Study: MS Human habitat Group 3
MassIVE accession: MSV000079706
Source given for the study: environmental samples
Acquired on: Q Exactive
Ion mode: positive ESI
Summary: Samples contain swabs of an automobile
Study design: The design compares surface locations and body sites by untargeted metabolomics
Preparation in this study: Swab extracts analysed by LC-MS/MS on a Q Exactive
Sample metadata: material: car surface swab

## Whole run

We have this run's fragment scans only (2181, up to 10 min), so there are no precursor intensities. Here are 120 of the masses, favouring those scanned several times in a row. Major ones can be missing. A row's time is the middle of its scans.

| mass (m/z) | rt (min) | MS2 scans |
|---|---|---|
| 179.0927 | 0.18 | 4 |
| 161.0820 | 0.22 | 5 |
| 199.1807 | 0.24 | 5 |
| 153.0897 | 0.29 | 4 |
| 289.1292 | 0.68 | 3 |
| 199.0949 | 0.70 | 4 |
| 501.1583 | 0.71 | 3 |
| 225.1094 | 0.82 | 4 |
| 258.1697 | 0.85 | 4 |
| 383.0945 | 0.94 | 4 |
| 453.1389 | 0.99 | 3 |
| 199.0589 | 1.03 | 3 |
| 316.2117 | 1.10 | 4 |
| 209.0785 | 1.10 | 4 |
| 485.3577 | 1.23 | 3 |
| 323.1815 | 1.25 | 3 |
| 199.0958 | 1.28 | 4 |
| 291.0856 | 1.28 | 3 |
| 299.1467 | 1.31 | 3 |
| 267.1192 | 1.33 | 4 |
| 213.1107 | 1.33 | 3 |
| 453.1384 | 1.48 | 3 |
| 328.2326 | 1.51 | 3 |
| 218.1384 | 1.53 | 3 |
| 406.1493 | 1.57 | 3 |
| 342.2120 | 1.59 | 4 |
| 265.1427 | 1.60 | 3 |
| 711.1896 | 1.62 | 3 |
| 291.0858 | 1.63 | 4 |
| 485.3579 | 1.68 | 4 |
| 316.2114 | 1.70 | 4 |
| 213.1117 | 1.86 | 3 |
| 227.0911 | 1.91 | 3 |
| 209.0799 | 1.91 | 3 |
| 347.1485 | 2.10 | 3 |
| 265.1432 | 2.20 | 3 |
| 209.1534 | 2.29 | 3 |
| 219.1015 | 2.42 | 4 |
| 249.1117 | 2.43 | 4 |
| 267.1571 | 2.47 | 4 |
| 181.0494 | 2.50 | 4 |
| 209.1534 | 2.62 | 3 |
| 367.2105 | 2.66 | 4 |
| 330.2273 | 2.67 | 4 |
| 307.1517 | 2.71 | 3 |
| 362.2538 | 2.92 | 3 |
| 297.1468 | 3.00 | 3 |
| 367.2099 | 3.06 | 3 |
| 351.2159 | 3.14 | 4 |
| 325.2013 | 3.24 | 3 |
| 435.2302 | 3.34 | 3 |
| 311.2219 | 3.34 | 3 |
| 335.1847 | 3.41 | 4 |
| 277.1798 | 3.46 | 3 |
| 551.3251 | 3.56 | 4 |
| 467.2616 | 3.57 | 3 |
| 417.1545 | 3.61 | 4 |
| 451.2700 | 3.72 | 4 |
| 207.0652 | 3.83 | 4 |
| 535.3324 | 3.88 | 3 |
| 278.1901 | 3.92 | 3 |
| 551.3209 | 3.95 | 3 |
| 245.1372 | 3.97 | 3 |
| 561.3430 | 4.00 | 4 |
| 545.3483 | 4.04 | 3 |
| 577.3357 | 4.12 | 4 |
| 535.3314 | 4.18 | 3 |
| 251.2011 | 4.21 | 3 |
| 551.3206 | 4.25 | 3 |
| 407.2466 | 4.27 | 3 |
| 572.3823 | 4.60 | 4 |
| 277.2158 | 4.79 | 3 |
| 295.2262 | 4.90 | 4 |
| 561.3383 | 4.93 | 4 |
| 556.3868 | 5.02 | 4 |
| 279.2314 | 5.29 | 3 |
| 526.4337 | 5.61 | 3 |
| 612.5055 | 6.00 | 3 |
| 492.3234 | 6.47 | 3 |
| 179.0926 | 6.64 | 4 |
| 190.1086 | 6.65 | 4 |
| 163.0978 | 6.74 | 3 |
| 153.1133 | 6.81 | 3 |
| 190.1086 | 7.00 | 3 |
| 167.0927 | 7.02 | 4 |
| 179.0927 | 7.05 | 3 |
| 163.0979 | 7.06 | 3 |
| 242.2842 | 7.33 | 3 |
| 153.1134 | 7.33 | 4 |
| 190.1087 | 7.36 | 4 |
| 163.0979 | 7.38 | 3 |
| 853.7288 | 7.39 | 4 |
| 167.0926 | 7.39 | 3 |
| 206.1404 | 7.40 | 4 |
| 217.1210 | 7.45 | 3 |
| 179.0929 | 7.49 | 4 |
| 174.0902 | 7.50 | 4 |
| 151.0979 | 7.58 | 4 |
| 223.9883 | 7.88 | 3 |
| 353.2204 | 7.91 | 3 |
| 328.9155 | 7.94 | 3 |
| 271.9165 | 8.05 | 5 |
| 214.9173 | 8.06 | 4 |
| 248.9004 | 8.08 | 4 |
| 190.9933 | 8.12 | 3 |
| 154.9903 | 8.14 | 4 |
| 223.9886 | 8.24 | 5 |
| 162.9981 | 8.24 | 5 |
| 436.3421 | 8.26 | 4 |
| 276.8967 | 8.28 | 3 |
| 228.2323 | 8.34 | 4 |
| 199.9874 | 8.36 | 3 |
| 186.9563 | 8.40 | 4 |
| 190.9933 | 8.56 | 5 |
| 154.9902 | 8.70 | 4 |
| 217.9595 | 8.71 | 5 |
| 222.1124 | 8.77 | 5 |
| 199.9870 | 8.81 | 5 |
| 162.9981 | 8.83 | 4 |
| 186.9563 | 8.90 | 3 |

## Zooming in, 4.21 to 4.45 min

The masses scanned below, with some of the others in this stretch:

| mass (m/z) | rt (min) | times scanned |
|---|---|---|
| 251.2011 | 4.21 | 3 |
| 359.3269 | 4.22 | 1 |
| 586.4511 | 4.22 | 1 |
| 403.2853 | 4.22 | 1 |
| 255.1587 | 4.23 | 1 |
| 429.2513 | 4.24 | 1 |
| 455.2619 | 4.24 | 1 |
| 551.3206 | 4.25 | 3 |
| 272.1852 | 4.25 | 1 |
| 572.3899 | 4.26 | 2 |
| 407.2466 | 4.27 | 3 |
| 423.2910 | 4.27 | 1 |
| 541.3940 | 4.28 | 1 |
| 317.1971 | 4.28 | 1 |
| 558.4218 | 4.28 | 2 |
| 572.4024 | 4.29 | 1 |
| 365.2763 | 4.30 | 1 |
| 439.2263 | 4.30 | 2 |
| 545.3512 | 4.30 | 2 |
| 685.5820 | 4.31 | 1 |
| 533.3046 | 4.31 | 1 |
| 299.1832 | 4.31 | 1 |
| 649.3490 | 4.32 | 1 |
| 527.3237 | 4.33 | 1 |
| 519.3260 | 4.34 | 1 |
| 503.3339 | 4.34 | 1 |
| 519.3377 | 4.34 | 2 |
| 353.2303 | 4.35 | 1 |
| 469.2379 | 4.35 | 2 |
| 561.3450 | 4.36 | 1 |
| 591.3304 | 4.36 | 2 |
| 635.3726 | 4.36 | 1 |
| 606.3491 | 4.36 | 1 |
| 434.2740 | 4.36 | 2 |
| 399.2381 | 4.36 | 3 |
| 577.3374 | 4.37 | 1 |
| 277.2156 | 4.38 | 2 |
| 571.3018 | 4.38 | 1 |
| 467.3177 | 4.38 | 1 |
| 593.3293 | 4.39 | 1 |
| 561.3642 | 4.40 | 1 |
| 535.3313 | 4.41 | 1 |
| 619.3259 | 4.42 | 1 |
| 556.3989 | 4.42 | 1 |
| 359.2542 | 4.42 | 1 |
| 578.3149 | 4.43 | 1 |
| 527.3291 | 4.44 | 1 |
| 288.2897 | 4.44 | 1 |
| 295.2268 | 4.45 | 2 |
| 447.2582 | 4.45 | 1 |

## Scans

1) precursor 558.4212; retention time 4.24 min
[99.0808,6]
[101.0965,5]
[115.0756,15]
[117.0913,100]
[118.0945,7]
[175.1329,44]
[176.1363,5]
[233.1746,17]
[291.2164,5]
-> Tentatively PPG (9), CC(O)COC(C)COC(C)COC(C)COC(C)COC(C)COC(C)COC(C)COC(C)CO (C27H56O10, [M+NH4]+). Likely class: Organooxygen compounds.
Peaks: 99.0808 C6H11O+; 101.0965 C6H13O+; 115.0756 C6H11O2+; 117.0913 C6H13O2+; 175.1329 C9H19O3+; 233.1746 C12H25O4+; 291.2164 C15H31O5+
Chance of each structure for C27H56O10 [M+NH4]+: PPG (9), CC(O)COC(C)COC(C)COC(C)COC(C)COC(C)COC(C)COC(C)COC(C)CO, p=67%; other, p=33%

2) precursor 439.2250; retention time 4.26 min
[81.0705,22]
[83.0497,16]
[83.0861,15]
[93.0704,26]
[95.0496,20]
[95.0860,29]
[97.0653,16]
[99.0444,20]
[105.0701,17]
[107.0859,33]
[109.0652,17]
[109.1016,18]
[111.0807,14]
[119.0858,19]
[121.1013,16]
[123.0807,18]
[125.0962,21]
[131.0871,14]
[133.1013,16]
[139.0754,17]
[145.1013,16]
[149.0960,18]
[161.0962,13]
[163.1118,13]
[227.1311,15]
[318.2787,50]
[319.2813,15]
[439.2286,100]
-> By mass alone: 163.1118 C11H15O+, 149.0960 C10H13O+, 145.1013 C11H13+, 133.1013 C10H13+, 121.1013 C9H13+, 119.0858 C9H11+, 111.0807 C7H11O+, 109.1016 C8H13+, 109.0652 C7H9O+, 107.0859 C8H11+, 105.0701 C8H9+, 99.0444 C5H7O2+, 97.0653 C6H9O+, 95.0860 C7H11+, 95.0496 C6H7O+, 93.0704 C7H9+, 83.0861 C6H11+, 83.0497 C5H7O+, 81.0705 C6H9+.

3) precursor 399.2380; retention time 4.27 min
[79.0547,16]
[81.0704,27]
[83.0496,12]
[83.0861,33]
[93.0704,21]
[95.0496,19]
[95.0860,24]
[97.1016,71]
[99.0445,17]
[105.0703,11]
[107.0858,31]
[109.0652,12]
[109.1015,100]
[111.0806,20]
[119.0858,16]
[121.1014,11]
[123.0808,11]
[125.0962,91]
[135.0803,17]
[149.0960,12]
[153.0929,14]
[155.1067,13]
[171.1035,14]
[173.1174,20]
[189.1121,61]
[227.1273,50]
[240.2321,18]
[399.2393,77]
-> Ion C21H35O7+, likely [M+H]+ of C21H34O7; structure open.
Peaks: 79.0547 C6H7+; 81.0704 C6H9+; 83.0496 C5H7O+; 83.0861 C6H11+; 93.0704 C7H9+; 95.0496 C6H7O+; 95.0860 C7H11+; 97.1016 C7H13+; 99.0445 C5H7O2+; 105.0703 C8H9+; 107.0858 C8H11+; 109.0652 C7H9O+; 109.1015 C8H13+; 111.0806 C7H11O+; 119.0858 C9H11+; 121.1014 C9H13+; 149.0960 C10H13O+; 155.1067 C9H15O2+; 173.1174 C9H17O3+; 189.1121 C9H17O4+; 227.1273 C12H19O4+ (C9H16O3 lost); 399.2393 C21H35O7+ precursor

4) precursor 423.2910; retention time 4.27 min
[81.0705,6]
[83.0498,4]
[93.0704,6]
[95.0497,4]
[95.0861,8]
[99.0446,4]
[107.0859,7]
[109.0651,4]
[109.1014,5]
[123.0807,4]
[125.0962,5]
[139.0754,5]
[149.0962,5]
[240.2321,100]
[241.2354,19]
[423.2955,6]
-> By mass alone: 109.1014 C8H13+, 107.0859 C8H11+, 95.0861 C7H11+, 93.0704 C7H9+, 81.0705 C6H9+.

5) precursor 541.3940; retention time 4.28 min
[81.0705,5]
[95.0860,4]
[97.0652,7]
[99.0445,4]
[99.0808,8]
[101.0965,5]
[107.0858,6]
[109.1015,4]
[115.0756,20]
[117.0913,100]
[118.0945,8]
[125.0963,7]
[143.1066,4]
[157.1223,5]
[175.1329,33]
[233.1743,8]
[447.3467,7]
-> Elutes with scan 1, and together they fit one molecule, C27H56O10, as [M+NH4]+ there and [M+H]+ here. Tentatively PPG (9), CC(O)COC(C)COC(C)COC(C)COC(C)COC(C)COC(C)COC(C)COC(C)CO (C27H56O10, [M+H]+). Likely class: Organooxygen compounds.
Peaks: 81.0705 C6H9+; 95.0860 C7H11+; 97.0652 C6H9O+; 99.0445 C5H7O2+; 99.0808 C6H11O+; 101.0965 C6H13O+; 107.0858 C8H11+; 109.1015 C8H13+; 115.0756 C6H11O2+; 117.0913 C6H13O2+; 143.1066 C8H15O2+; 157.1223 C9H17O2+; 175.1329 C9H19O3+; 233.1743 C12H25O4+
Chance of each structure for C27H56O10 [M+H]+: PPG (9), CC(O)COC(C)COC(C)COC(C)COC(C)COC(C)COC(C)COC(C)COC(C)CO, p=64%; other, p=36%

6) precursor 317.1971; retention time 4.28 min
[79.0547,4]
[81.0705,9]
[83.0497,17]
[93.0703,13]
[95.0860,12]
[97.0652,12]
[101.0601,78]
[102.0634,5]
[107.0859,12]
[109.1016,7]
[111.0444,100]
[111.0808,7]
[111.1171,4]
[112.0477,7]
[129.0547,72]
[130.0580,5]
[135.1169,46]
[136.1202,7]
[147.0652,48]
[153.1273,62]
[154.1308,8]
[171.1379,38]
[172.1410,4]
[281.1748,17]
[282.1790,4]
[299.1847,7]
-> Ion C16H29O6+, likely [M+H]+ of C16H28O6; structure open.
Peaks: 79.0547 C6H7+; 81.0705 C6H9+; 83.0497 C5H7O+; 93.0703 C7H9+; 95.0860 C7H11+; 97.0652 C6H9O+; 101.0601 C5H9O2+; 107.0859 C8H11+; 109.1016 C8H13+; 111.0444 C6H7O2+; 111.0808 C7H11O+; 111.1171 C8H15+; 129.0547 C6H9O3+ (C10H20O3 lost); 135.1169 C10H15+ (C6H14O6 lost); 147.0652 C6H11O4+ (C10H18O2 lost); 153.1273 C10H17O+ (C6H12O5 lost); 171.1379 C10H19O2+ (C6H10O4 lost); 281.1748 C16H25O4+ (2 H2O lost); 299.1847 C16H27O5+ (H2O lost)

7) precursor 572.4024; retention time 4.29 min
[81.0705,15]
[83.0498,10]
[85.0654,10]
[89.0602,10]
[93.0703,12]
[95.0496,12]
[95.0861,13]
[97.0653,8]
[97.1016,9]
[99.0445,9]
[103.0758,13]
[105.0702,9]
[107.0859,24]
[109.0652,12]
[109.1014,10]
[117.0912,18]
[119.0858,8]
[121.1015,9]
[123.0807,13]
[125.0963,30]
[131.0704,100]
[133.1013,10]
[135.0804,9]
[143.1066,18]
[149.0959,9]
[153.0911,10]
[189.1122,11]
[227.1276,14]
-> Tentative composition C27H58NO11+. A better scan would help confirm this.
Peaks: 81.0705 C6H9+; 83.0498 C5H7O+; 85.0654 C5H9O+; 89.0602 C4H9O2+; 93.0703 C7H9+; 95.0496 C6H7O+; 95.0861 C7H11+; 97.0653 C6H9O+; 97.1016 C7H13+; 99.0445 C5H7O2+; 103.0758 C5H11O2+; 105.0702 C8H9+; 107.0859 C8H11+; 109.0652 C7H9O+; 109.1014 C8H13+; 117.0912 C6H13O2+; 119.0858 C9H11+; 121.1015 C9H13+; 131.0704 C6H11O3+; 133.1013 C10H13+; 143.1066 C8H15O2+; 149.0959 C10H13O+; 153.0911 C9H13O2+; 189.1122 C9H17O4+; 227.1276 C12H19O4+
Chance of each structure for C27H54O11 [M+NH4]+: CC(O)COC(C)COC(C)COC(C)COC(C)COC(C)COC(C)COC(C)COC(C)C(=O)O (in silico), p=11%; CC(O)COC(C)COC(C)COC(C)C(=O)OC(C)COC(C)COC(C)COC(C)COC(C)CO, p=3%; other, p=86%

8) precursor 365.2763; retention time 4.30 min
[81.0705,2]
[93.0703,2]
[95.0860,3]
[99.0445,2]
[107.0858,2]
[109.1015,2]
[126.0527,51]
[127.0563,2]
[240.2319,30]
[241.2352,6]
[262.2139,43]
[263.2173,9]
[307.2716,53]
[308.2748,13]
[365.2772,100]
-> [M+Na]+ of C19H38N2O3; probably Lauramidopropyl betaine, CCCCCCCCCCCC(=O)NCCC[N+](C)(C)CC(=O)[O-] or a near isomer.
Peaks: 81.0705 C6H9+; 93.0703 C7H9+; 95.0860 C7H11+; 99.0445 C5H7O2+; 107.0858 C8H11+; 109.1015 C8H13+; 126.0527 C4H9NNaO2+; 240.2319 C15H30NO+ (C4H8NNaO2 lost); 262.2139 C15H29NNaO+ (C4H9NO2 lost); 307.2716 C17H36N2NaO+ (C2H2O2 lost); 365.2772 C19H38N2NaO3+ precursor

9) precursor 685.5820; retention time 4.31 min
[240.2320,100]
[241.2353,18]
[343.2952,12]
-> The ion is C38H77N4O6+.
Peaks: 240.2320 C15H30NO+; 343.2952 C19H39N2O3+

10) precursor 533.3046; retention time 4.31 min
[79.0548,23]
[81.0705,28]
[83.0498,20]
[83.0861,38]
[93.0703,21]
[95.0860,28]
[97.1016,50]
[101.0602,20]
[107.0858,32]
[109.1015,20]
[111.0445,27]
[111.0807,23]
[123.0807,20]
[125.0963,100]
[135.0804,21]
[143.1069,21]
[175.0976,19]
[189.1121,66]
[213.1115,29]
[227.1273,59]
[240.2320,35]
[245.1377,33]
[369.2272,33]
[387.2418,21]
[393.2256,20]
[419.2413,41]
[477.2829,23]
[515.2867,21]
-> By mass alone: 143.1069 C8H15O2+, 111.0807 C7H11O+, 111.0445 C6H7O2+, 109.1015 C8H13+, 107.0858 C8H11+, 101.0602 C5H9O2+, 97.1016 C7H13+, 95.0860 C7H11+, 93.0703 C7H9+, 83.0861 C6H11+, 83.0498 C5H7O+, 81.0705 C6H9+, 79.0548 C6H7+.

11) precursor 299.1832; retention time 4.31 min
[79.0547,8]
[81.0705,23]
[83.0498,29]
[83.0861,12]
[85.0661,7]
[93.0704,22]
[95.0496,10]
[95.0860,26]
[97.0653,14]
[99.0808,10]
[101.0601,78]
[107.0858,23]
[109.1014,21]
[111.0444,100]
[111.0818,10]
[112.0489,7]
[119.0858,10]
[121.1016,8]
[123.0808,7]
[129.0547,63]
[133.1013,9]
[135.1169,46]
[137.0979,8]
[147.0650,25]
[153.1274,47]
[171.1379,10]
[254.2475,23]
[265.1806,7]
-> The ion is C16H27O5+.
Peaks: 79.0547 C6H7+; 81.0705 C6H9+; 83.0498 C5H7O+; 83.0861 C6H11+; 93.0704 C7H9+; 95.0496 C6H7O+; 95.0860 C7H11+; 97.0653 C6H9O+; 99.0808 C6H11O+; 101.0601 C5H9O2+ (C11H18O3 lost); 107.0858 C8H11+ (C8H16O5 lost); 109.1014 C8H13+ (C8H14O5 lost); 111.0444 C6H7O2+ (C10H20O3 lost); 119.0858 C9H11+ (C7H16O5 lost); 121.1016 C9H13+ (C7H14O5 lost); 129.0547 C6H9O3+ (C10H18O2 lost); 133.1013 C10H13+ (C6H14O5 lost); 135.1169 C10H15+ (C6H12O5 lost); 147.0650 C6H11O4+ (C10H16O lost); 153.1274 C10H17O+ (C6H10O4 lost); 171.1379 C10H19O2+ (C6H8O3 lost)

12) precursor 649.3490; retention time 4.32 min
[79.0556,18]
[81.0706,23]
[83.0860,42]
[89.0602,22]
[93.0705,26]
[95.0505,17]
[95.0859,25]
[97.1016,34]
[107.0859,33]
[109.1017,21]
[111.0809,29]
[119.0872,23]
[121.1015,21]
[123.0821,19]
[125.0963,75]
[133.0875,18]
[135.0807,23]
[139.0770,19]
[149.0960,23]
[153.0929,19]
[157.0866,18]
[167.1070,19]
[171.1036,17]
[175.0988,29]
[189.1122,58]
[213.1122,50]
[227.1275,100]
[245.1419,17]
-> By mass alone: 167.1070 C10H15O2+, 157.0866 C8H13O3+, 149.0960 C10H13O+, 121.1015 C9H13+, 111.0809 C7H11O+, 109.1017 C8H13+, 107.0859 C8H11+, 97.1016 C7H13+, 95.0859 C7H11+, 93.0705 C7H9+, 89.0602 C4H9O2+, 83.0860 C6H11+. Possible markers: 89.0602 (polyethylene glycol unit).

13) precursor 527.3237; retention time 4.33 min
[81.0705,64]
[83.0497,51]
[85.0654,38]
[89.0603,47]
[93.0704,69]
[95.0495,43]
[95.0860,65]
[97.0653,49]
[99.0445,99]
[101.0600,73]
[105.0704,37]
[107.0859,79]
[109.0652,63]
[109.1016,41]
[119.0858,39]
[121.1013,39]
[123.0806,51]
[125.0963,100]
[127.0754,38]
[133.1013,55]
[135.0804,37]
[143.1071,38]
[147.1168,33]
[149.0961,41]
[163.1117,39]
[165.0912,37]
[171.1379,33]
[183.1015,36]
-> Candidate ion formulas, none certain: C25H51O9S+, score 0.09. By mass alone: 171.1379 C10H19O2+, 163.1117 C11H15O+, 149.0961 C10H13O+, 147.1168 C11H15+, 143.1071 C8H15O2+, 133.1013 C10H13+, 127.0754 C7H11O2+, 121.1013 C9H13+, 119.0858 C9H11+, 109.1016 C8H13+, 109.0652 C7H9O+, 107.0859 C8H11+, 105.0704 C8H9+, 101.0600 C5H9O2+, 99.0445 C5H7O2+, 97.0653 C6H9O+, 95.0860 C7H11+, 95.0495 C6H7O+, 93.0704 C7H9+, 89.0603 C4H9O2+, 85.0654 C5H9O+, 83.0497 C5H7O+, 81.0705 C6H9+. Possible markers: 89.0603 (polyethylene glycol unit).

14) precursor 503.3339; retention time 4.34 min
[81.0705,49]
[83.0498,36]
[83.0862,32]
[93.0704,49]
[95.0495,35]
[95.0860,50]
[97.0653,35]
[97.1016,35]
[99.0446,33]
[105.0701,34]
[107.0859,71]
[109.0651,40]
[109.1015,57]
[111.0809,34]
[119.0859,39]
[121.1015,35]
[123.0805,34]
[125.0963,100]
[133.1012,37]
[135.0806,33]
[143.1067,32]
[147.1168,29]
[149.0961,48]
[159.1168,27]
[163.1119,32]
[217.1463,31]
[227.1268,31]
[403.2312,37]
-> The ion is C30H47O6+.
Peaks: 81.0705 C6H9+; 83.0498 C5H7O+; 83.0862 C6H11+; 93.0704 C7H9+; 95.0495 C6H7O+; 95.0860 C7H11+; 97.0653 C6H9O+; 97.1016 C7H13+; 99.0446 C5H7O2+; 105.0701 C8H9+; 107.0859 C8H11+; 109.0651 C7H9O+; 109.1015 C8H13+; 111.0809 C7H11O+; 119.0859 C9H11+; 121.1015 C9H13+; 133.1012 C10H13+; 143.1067 C8H15O2+; 147.1168 C11H15+; 149.0961 C10H13O+; 159.1168 C12H15+; 163.1119 C11H15O+

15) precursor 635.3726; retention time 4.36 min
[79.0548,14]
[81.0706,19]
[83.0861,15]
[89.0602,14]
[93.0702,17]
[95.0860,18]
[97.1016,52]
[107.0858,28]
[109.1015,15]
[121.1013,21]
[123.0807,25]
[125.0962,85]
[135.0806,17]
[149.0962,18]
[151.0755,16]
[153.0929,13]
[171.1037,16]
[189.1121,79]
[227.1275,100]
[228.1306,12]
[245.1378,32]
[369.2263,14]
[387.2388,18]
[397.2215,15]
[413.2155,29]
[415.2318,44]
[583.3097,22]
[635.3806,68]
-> By mass alone: 149.0962 C10H13O+, 121.1013 C9H13+, 109.1015 C8H13+, 107.0858 C8H11+, 97.1016 C7H13+, 95.0860 C7H11+, 93.0702 C7H9+, 89.0602 C4H9O2+, 83.0861 C6H11+, 81.0706 C6H9+, 79.0548 C6H7+.

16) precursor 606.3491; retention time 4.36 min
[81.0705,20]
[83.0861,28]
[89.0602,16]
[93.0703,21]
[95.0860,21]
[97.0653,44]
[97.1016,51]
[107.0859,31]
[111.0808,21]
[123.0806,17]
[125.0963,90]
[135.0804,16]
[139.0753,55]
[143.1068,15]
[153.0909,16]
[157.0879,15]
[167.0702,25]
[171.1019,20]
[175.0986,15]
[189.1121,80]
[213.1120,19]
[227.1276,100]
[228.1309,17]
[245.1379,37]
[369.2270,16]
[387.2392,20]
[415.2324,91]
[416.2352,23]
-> Tentative composition C29H52NO12+.
Peaks: 81.0705 C6H9+; 83.0861 C6H11+; 89.0602 C4H9O2+; 93.0703 C7H9+; 95.0860 C7H11+; 97.0653 C6H9O+; 97.1016 C7H13+; 107.0859 C8H11+; 111.0808 C7H11O+; 139.0753 C8H11O2+; 143.1068 C8H15O2+; 153.0909 C9H13O2+; 157.0879 C11H11N+•; 167.0702 C9H11O3+; 171.1019 C9H15O3+; 175.0986 C11H13NO+•; 189.1121 C9H17O4+; 213.1120 C11H17O4+; 227.1276 C12H19O4+; 245.1379 C12H21O5+; 369.2270 C20H33O6+; 387.2392 C20H35O7+; 415.2324 C21H35O8+ (C8H17NO4 lost)

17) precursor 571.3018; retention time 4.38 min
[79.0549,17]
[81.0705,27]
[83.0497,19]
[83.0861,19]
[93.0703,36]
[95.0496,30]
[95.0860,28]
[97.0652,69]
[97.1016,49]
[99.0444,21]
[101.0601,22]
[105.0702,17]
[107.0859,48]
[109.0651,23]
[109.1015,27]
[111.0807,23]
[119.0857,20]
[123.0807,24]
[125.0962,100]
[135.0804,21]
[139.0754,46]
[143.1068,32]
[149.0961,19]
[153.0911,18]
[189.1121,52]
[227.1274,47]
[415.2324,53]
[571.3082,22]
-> Candidate ion formulas, none certain: C29H48O9P+, score 0.31; C31H43N2O8+, score 0.11. By mass alone: 149.0961 C10H13O+, 143.1068 C8H15O2+, 119.0857 C9H11+, 111.0807 C7H11O+, 109.1015 C8H13+, 109.0651 C7H9O+, 107.0859 C8H11+, 105.0702 C8H9+, 101.0601 C5H9O2+, 99.0444 C5H7O2+, 97.1016 C7H13+, 97.0652 C6H9O+, 95.0860 C7H11+, 95.0496 C6H7O+, 93.0703 C7H9+, 83.0861 C6H11+, 83.0497 C5H7O+, 81.0705 C6H9+, 79.0549 C6H7+.

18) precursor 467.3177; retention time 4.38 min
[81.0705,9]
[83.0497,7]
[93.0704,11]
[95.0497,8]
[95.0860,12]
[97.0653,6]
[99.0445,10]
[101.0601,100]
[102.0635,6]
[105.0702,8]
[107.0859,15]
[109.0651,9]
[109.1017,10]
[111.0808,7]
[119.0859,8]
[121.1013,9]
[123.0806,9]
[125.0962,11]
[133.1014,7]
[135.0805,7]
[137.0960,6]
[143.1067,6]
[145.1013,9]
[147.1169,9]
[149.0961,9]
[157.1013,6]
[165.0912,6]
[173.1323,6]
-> Candidate ion formulas, none certain: C27H47O4S+, score 0.78. Assuming C27H47O4S+: assigned product ions: 173.1323 C13H17+, 165.0912 C10H13O2+, 157.1013 C12H13+, 149.0961 C10H13O+, 147.1169 C11H15+, 145.1013 C11H13+, 143.1067 C8H15O2+, 137.0960 C9H13O+, 133.1014 C10H13+, 121.1013 C9H13+, 119.0859 C9H11+, 111.0808 C7H11O+, 109.1017 C8H13+, 109.0651 C7H9O+, 107.0859 C8H11+, 105.0702 C8H9+, 101.0601 C5H9O2+, 99.0445 C5H7O2+, 97.0653 C6H9O+, 95.0860 C7H11+, 95.0497 C6H7O+, 93.0704 C7H9+, 83.0497 C5H7O+, 81.0705 C6H9+.

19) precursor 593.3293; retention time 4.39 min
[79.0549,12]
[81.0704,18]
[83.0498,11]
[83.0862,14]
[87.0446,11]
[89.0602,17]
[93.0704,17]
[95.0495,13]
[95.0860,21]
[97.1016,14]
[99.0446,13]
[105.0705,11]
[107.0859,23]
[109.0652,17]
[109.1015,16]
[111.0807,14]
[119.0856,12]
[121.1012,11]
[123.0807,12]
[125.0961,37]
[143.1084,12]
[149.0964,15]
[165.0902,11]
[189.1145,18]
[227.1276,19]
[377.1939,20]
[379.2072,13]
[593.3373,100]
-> By mass alone: 149.0964 C10H13O+, 121.1012 C9H13+, 119.0856 C9H11+, 111.0807 C7H11O+, 109.1015 C8H13+, 109.0652 C7H9O+, 107.0859 C8H11+, 105.0705 C8H9+, 99.0446 C5H7O2+, 97.1016 C7H13+, 95.0860 C7H11+, 95.0495 C6H7O+, 93.0704 C7H9+, 89.0602 C4H9O2+, 87.0446 C4H7O2+, 83.0862 C6H11+, 83.0498 C5H7O+, 81.0704 C6H9+, 79.0549 C6H7+. Possible markers: 89.0602 (polyethylene glycol unit).

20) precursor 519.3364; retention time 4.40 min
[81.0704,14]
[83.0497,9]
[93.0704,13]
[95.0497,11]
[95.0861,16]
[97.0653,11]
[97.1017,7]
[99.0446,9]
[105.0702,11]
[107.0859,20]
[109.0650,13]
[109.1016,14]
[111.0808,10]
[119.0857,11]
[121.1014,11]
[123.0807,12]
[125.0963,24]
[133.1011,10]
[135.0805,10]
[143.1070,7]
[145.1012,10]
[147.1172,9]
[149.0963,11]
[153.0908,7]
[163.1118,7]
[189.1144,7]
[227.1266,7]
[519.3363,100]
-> Candidate ion formulas, none certain: C36H43N2O+, score 0.29. By mass alone: 163.1118 C11H15O+, 149.0963 C10H13O+, 147.1172 C11H15+, 145.1012 C11H13+, 143.1070 C8H15O2+, 133.1011 C10H13+, 121.1014 C9H13+, 119.0857 C9H11+, 111.0808 C7H11O+, 109.1016 C8H13+, 109.0650 C7H9O+, 107.0859 C8H11+, 105.0702 C8H9+, 99.0446 C5H7O2+, 97.1017 C7H13+, 97.0653 C6H9O+, 95.0861 C7H11+, 95.0497 C6H7O+, 93.0704 C7H9+, 83.0497 C5H7O+, 81.0704 C6H9+.

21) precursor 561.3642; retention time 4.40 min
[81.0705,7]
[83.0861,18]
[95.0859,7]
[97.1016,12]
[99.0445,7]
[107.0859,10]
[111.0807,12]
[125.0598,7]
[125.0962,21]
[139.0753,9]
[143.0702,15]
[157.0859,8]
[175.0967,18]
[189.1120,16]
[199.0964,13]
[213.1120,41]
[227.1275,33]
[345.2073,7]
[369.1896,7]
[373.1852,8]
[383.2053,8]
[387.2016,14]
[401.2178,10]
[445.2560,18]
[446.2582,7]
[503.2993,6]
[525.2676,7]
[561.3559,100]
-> Candidate ion formulas, none certain: C26H55N2NaO7P+, score 0.16; C29H53O10+, score 0.15. By mass alone: 157.0859 C8H13O3+, 143.0702 C7H11O3+, 125.0598 C7H9O2+, 111.0807 C7H11O+, 107.0859 C8H11+, 99.0445 C5H7O2+, 97.1016 C7H13+, 95.0859 C7H11+, 83.0861 C6H11+, 81.0705 C6H9+.

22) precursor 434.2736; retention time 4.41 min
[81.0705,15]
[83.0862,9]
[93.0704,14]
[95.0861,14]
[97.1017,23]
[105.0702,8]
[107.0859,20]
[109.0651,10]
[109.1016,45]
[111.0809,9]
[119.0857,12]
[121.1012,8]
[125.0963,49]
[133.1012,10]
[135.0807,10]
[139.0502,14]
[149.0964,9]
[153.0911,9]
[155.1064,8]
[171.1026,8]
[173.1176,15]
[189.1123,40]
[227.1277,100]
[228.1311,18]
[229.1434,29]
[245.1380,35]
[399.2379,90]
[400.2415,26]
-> Ion C21H40NO8+, likely [M+NH4]+ of C21H36O8; structure open.
Peaks: 81.0705 C6H9+; 83.0862 C6H11+; 93.0704 C7H9+; 95.0861 C7H11+; 97.1017 C7H13+; 105.0702 C8H9+; 107.0859 C8H11+; 109.0651 C7H9O+; 109.1016 C8H13+; 111.0809 C7H11O+; 119.0857 C9H11+; 121.1012 C9H13+; 133.1012 C10H13+; 149.0964 C10H13O+; 153.0911 C9H13O2+; 155.1064 C9H15O2+; 171.1026 C9H15O3+; 173.1176 C9H17O3+; 189.1123 C9H17O4+; 227.1277 C12H19O4+; 229.1434 C12H21O4+; 245.1380 C12H21O5+ (C9H19NO3 lost); 399.2379 C21H35O7+ (H2O + NH3 lost)

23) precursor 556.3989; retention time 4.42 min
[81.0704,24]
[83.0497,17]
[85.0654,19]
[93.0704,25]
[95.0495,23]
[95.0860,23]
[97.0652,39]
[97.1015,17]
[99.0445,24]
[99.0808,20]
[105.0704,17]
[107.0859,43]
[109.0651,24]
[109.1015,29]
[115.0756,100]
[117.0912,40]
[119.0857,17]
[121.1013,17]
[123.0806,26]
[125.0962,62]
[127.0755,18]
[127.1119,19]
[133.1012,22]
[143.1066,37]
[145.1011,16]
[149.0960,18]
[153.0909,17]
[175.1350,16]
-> Precursor ion composition C34H54NO5+; no structure assigned.
Peaks: 81.0704 C6H9+; 83.0497 C5H7O+; 85.0654 C5H9O+; 93.0704 C7H9+; 95.0495 C6H7O+; 95.0860 C7H11+; 97.0652 C6H9O+; 97.1015 C7H13+; 99.0445 C5H7O2+; 99.0808 C6H11O+; 105.0704 C8H9+; 107.0859 C8H11+; 109.0651 C7H9O+; 109.1015 C8H13+; 115.0756 C6H11O2+; 117.0912 C6H13O2+; 119.0857 C9H11+; 121.1013 C9H13+; 127.0755 C7H11O2+; 127.1119 C8H15O+; 133.1012 C10H13+; 143.1066 C8H15O2+; 145.1011 C11H13+; 149.0960 C10H13O+; 153.0909 C9H13O2+; 175.1350 C12H17N+•

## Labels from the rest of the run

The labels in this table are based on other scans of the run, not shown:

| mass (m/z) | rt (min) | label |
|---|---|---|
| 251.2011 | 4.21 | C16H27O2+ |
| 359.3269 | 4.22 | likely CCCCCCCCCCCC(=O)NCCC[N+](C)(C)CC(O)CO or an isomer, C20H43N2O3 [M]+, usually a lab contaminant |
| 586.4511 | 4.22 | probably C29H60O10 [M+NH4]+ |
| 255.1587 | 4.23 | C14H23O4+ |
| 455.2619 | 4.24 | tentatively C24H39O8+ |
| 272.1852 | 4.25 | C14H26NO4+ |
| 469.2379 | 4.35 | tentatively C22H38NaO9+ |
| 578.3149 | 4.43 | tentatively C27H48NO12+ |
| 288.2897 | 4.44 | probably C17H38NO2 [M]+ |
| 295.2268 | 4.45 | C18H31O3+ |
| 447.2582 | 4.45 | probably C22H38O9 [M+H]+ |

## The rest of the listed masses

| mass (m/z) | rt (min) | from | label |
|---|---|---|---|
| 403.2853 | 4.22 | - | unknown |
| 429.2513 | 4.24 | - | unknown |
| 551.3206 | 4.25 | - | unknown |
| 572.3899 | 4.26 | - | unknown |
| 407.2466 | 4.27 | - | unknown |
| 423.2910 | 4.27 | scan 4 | unknown |
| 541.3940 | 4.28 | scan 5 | tentatively PPG (9), C27H56O10 [M+H]+, usually a lab contaminant |
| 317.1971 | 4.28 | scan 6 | probably C16H28O6 [M+H]+ |
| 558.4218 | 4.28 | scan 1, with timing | probably [M+NH4]+ of the molecule that gives 541.3940 (tentatively PPG (9)), usually a lab contaminant |
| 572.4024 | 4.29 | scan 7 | tentatively C27H58NO11+ |
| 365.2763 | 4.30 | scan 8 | likely Lauramidopropyl betaine or an isomer, C19H38N2O3 [M+Na]+, usually a lab contaminant |
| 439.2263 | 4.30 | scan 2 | unknown |
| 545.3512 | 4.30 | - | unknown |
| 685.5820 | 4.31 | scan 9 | C38H77N4O6+ |
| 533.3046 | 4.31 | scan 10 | unknown |
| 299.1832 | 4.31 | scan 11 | C16H27O5+ |
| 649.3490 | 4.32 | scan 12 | unknown |
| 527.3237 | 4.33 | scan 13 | unknown |
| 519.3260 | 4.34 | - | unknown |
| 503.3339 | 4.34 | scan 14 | C30H47O6+ |
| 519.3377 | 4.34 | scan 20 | unknown |
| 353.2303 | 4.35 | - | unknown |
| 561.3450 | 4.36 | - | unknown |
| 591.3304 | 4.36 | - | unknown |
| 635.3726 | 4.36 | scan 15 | unknown |
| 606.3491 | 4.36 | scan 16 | tentatively C29H52NO12+ |
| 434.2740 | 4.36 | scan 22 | probably C21H36O8 [M+NH4]+ |
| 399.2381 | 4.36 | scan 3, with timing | probably [M+H-H2O]+ of the molecule that gives 434.2740 (C21H36O8) |
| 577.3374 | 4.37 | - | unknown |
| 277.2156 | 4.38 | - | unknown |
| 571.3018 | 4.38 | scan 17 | unknown |
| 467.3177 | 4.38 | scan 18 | unknown |
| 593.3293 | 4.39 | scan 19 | unknown |
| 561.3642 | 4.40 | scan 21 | unknown |
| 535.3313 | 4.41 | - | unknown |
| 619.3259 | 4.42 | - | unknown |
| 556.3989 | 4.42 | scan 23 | C34H54NO5+ |
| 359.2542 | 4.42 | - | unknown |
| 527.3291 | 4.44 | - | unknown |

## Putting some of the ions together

- At 4.28 min, 2 masses probably come from one molecule, tentatively PPG (9) (C27H56O10), usually a lab contaminant: 541.3940 [M+H]+ and 558.4218 [M+NH4]+.
- At 4.36 min, 2 masses probably come from one molecule, C21H36O8: 434.2740 [M+NH4]+ and 399.2381 [M+H-H2O]+.